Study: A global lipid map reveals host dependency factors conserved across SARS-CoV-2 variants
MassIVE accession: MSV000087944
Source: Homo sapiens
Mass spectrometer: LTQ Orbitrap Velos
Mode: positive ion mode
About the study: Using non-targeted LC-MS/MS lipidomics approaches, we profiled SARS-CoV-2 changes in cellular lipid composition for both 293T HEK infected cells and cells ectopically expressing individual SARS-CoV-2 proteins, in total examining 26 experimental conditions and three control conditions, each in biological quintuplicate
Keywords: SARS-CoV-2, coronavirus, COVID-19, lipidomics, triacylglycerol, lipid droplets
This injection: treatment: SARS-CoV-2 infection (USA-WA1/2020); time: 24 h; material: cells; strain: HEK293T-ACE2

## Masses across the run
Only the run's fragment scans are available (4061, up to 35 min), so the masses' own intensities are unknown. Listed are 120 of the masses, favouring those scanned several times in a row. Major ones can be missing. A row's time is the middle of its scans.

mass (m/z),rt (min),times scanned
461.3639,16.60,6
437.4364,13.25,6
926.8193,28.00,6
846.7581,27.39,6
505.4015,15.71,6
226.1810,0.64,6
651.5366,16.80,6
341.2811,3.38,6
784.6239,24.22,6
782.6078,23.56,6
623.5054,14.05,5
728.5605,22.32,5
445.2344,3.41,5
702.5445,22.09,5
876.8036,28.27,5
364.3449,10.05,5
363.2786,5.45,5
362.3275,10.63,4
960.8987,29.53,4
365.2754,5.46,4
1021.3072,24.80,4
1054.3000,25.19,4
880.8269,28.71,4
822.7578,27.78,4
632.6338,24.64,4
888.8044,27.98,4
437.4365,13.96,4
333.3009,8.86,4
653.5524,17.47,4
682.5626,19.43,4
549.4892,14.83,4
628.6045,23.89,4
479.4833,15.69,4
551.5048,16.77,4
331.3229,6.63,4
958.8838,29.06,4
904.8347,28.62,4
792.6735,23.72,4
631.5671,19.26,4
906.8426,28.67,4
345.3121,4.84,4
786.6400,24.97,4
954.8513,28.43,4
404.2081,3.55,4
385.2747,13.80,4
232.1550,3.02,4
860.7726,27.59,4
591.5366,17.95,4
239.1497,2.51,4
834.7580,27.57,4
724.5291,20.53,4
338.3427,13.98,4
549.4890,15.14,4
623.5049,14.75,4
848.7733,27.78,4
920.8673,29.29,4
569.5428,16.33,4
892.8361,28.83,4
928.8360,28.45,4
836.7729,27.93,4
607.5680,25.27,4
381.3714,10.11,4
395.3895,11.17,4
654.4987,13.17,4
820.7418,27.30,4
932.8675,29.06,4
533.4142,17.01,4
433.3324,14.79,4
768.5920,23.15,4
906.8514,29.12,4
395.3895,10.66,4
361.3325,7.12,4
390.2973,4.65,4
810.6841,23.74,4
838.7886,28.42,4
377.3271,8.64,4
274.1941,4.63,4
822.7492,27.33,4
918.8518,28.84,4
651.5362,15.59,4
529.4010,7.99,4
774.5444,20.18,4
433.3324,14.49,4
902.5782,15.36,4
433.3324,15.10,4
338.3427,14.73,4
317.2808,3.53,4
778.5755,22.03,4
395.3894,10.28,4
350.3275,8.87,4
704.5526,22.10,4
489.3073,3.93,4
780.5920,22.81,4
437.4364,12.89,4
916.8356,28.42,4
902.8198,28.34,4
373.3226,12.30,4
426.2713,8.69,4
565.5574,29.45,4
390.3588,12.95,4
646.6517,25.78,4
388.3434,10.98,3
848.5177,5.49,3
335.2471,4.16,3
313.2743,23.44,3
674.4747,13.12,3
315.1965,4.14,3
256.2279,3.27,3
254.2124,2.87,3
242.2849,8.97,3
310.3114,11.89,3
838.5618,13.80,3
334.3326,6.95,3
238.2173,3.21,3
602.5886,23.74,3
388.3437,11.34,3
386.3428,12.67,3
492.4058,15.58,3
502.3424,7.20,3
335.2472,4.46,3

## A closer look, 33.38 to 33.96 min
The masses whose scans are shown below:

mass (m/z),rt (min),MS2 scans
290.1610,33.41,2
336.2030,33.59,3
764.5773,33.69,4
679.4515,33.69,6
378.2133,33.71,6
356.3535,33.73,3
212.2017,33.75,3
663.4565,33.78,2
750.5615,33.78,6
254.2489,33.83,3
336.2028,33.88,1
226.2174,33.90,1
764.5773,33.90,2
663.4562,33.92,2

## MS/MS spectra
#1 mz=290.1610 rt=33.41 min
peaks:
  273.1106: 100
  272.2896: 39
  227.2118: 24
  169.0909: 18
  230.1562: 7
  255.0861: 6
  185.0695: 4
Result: Composition C13H24NO6+; not identified further. This scan alone may not settle the call. Much of the strong signal is not assigned to this ion.

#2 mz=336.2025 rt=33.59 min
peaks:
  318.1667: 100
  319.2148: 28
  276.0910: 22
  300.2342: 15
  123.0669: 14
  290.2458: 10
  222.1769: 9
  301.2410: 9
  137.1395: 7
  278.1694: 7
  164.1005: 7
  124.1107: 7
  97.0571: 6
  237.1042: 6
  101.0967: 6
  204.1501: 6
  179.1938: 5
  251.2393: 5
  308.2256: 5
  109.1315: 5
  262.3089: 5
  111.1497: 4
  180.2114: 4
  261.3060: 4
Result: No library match. Formula: undetermined. Low-mass fragments fit 123.0669 C5H7N4+, 101.0967 C6H13O+.

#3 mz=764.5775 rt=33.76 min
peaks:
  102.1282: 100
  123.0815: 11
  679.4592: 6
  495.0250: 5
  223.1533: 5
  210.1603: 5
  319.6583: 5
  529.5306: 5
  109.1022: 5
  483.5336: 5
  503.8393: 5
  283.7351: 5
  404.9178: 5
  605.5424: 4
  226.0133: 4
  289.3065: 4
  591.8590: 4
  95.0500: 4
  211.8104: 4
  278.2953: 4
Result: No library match. Formula: undetermined. Low-mass fragments fit 123.0815 C8H11O+, 102.1282 C6H16N+.

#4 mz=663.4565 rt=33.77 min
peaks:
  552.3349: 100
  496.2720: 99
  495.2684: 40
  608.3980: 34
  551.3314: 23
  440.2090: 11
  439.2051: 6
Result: [M+H]+ of C42H63O4P, probably Tris(2,4-di-tert-butylphenyl)phosphate, CC(C)(C)c1ccc(OP(=O)(Oc2ccc(C(C)(C)C)cc2C(C)(C)C)Oc2ccc(C(C)(C)C)cc2C(C)(C)C)c(C(C)(C)C)c1.

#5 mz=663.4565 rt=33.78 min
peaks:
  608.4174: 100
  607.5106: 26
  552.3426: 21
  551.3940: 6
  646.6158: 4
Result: [M+H]+ of C42H63O4P, probably Tris(2,4-di-tert-butylphenyl)phosphate, CC(C)(C)c1ccc(OP(=O)(Oc2ccc(C(C)(C)C)cc2C(C)(C)C)Oc2ccc(C(C)(C)C)cc2C(C)(C)C)c(C(C)(C)C)c1. Estimated probability 0.77. Class: Organic phosphoric acids and derivatives. This scan alone may not settle the call.
Chance of each structure for C42H63O4P [M+H]+:
- Tris(2,4-di-tert-butylphenyl)phosphate, CC(C)(C)c1ccc(OP(=O)(Oc2ccc(C(C)(C)C)cc2C(C)(C)C)Oc2ccc(C(C)(C)C)cc2C(C)(C)C)c(C(C)(C)C)c1 (77%)
- none of these (23%)

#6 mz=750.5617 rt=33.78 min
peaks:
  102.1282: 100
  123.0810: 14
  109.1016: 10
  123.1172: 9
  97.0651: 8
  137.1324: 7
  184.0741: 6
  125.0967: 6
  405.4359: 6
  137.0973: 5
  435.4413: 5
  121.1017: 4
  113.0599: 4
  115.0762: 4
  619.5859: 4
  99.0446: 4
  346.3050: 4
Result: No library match. Formula: undetermined. Low-mass fragments fit 137.1324 C10H17+, 125.0967 C8H13O+, 123.1172 C9H15+, 123.0810 C8H11O+, 109.1016 C8H13+, 102.1282 C6H16N+, 97.0651 C6H9O+.

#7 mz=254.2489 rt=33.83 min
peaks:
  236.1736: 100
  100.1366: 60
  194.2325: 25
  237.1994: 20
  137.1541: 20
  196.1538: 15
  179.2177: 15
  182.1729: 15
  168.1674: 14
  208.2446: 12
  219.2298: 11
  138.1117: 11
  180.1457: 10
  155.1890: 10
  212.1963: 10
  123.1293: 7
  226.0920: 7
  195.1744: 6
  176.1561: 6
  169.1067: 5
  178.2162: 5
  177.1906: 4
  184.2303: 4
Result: Tentative composition C16H32NO+. This scan alone may not settle the call. Much of the strong signal is not assigned to this ion.

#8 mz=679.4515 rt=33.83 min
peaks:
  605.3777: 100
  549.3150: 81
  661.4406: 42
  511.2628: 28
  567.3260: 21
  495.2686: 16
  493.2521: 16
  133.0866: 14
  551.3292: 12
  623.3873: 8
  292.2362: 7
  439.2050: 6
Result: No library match. Formula: undetermined. Precursor loses H2O to 661.4406. Low-mass fragments fit 133.0866 C6H13O3+.

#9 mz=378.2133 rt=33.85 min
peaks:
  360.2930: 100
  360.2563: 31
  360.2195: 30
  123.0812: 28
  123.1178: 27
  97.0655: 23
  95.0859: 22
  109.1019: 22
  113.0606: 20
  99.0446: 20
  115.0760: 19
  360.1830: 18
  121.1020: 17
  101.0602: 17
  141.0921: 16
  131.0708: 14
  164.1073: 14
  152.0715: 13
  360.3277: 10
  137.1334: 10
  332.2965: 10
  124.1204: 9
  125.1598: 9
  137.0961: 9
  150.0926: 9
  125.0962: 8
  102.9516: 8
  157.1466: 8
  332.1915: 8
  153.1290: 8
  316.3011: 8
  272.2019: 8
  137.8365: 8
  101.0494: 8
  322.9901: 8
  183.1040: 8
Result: Tentative composition C17H32NO8+. This spectrum alone may not be enough to confirm it. Estimated probability 0.54.
Peak assignments:
- 164.1073: C10H14NO+
- 153.1290: C10H17O+
- 152.0715: C8H10NO2+
- 150.0926: C9H12NO+
- 141.0921: C8H13O2+
- 137.1334: C10H17+
- 137.0961: C9H13O+
- 131.0708: C6H11O3+
- 125.0962: C8H13O+
- 123.1178: C9H15+
- 123.0812: C8H11O+
- 121.1020: C9H13+
- 115.0760: C6H11O2+
- 113.0606: C6H9O2+
- 109.1019: C8H13+
- 101.0602: C5H9O2+
- 99.0446: C5H7O2+
- 97.0655: C6H9O+
- 95.0859: C7H11+
Chance of each structure for C17H28O8 [M+NH4]+:
- C(OCC(COCC1CO1)(COCC1CO1)COCC1CO1)C1CO1 (11%)
- none of these (89%)

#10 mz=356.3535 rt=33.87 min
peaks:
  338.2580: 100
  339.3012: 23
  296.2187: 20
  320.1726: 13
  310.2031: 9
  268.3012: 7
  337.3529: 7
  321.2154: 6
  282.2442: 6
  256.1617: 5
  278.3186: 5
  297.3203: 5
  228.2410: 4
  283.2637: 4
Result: Tentative composition C22H46NO2+. Much of the strong signal is not assigned to this ion.

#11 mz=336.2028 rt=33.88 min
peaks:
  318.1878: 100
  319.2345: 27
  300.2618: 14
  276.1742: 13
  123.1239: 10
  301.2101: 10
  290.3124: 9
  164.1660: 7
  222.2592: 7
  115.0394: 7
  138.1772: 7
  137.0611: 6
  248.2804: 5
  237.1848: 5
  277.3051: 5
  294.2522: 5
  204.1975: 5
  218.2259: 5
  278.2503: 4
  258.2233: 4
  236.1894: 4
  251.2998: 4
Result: Tentative composition C15H30NO7+. This spectrum alone may not be enough to confirm it.

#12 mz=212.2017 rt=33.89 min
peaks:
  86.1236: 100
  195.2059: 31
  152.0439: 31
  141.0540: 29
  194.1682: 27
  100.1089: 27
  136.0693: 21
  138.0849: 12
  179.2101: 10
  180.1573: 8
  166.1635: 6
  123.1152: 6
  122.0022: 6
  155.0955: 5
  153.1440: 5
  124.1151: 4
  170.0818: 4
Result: Tentative composition C13H26NO+. This scan alone may not settle the call. Much of the strong signal is not assigned to this ion.

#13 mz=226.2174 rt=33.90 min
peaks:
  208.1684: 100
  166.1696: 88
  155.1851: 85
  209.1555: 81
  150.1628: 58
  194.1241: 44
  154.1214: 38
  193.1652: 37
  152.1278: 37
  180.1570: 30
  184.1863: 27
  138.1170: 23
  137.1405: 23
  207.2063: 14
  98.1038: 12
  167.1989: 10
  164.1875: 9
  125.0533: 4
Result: Tentative composition C14H28NO+. This scan alone may not settle the call. Much of the strong signal is not assigned to this ion.

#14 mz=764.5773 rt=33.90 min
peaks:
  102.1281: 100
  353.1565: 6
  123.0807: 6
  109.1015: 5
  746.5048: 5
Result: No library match. Formula: undetermined. Low-mass fragments fit 109.1015 C8H13+, 102.1281 C6H16N+.

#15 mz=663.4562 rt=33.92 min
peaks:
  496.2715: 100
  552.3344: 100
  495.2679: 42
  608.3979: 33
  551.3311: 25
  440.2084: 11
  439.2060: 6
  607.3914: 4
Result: [M+H]+ of C42H63O4P, probably Tris(2,4-di-tert-butylphenyl)phosphate, CC(C)(C)c1ccc(OP(=O)(Oc2ccc(C(C)(C)C)cc2C(C)(C)C)Oc2ccc(C(C)(C)C)cc2C(C)(C)C)c(C(C)(C)C)c1.

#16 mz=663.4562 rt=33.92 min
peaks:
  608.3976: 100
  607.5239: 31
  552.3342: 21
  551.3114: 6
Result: Composition C42H64O4P+; not identified further. This scan alone may not settle the call.

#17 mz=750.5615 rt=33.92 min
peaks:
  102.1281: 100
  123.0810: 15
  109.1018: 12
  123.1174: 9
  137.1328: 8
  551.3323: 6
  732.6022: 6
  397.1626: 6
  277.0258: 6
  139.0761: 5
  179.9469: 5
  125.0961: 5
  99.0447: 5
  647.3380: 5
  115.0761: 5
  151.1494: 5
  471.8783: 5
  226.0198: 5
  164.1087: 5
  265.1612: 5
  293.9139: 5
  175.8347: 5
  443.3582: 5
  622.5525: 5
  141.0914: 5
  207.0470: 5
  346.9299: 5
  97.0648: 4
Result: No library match. Formula: undetermined. Low-mass fragments fit 151.1494 C11H19+, 137.1328 C10H17+, 123.1174 C9H15+, 123.0810 C8H11O+, 115.0761 C6H11O2+, 109.1018 C8H13+, 102.1281 C6H16N+, 99.0447 C5H7O2+.

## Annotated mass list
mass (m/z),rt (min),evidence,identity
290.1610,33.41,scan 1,probably C13H24NO6+ (the spectrum may be mixed)
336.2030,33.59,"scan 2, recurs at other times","not assigned (perhaps background, or a peak's tail)"
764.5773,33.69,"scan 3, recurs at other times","not assigned (perhaps background, or a peak's tail)"
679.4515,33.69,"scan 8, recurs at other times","not assigned (perhaps background, or a peak's tail)"
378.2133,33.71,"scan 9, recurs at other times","tentatively C17H32NO8+ (perhaps background, or a peak's tail)"
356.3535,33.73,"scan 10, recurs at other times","tentatively C22H46NO2+ (the spectrum may be mixed) (perhaps background, or a peak's tail)"
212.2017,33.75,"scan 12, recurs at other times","tentatively C13H26NO+ (the spectrum may be mixed) (perhaps background, or a peak's tail)"
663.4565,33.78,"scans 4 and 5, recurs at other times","likely Tris(2,4-di-tert-butylphenyl)phosphate, C42H63O4P [M+H]+, usually a lab contaminant (perhaps background, or a peak's tail)"
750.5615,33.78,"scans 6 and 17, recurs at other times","not assigned (perhaps background, or a peak's tail)"
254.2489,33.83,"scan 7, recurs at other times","tentatively C16H32NO+ (the spectrum may be mixed) (perhaps background, or a peak's tail)"
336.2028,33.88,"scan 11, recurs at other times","tentatively C15H30NO7+ (perhaps background, or a peak's tail)"
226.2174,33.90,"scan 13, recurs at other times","tentatively C14H28NO+ (the spectrum may be mixed) (perhaps background, or a peak's tail)"
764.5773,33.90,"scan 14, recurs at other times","not assigned (perhaps background, or a peak's tail)"
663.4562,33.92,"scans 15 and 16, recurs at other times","likely Tris(2,4-di-tert-butylphenyl)phosphate, C42H63O4P [M+H]+, usually a lab contaminant (perhaps background, or a peak's tail)"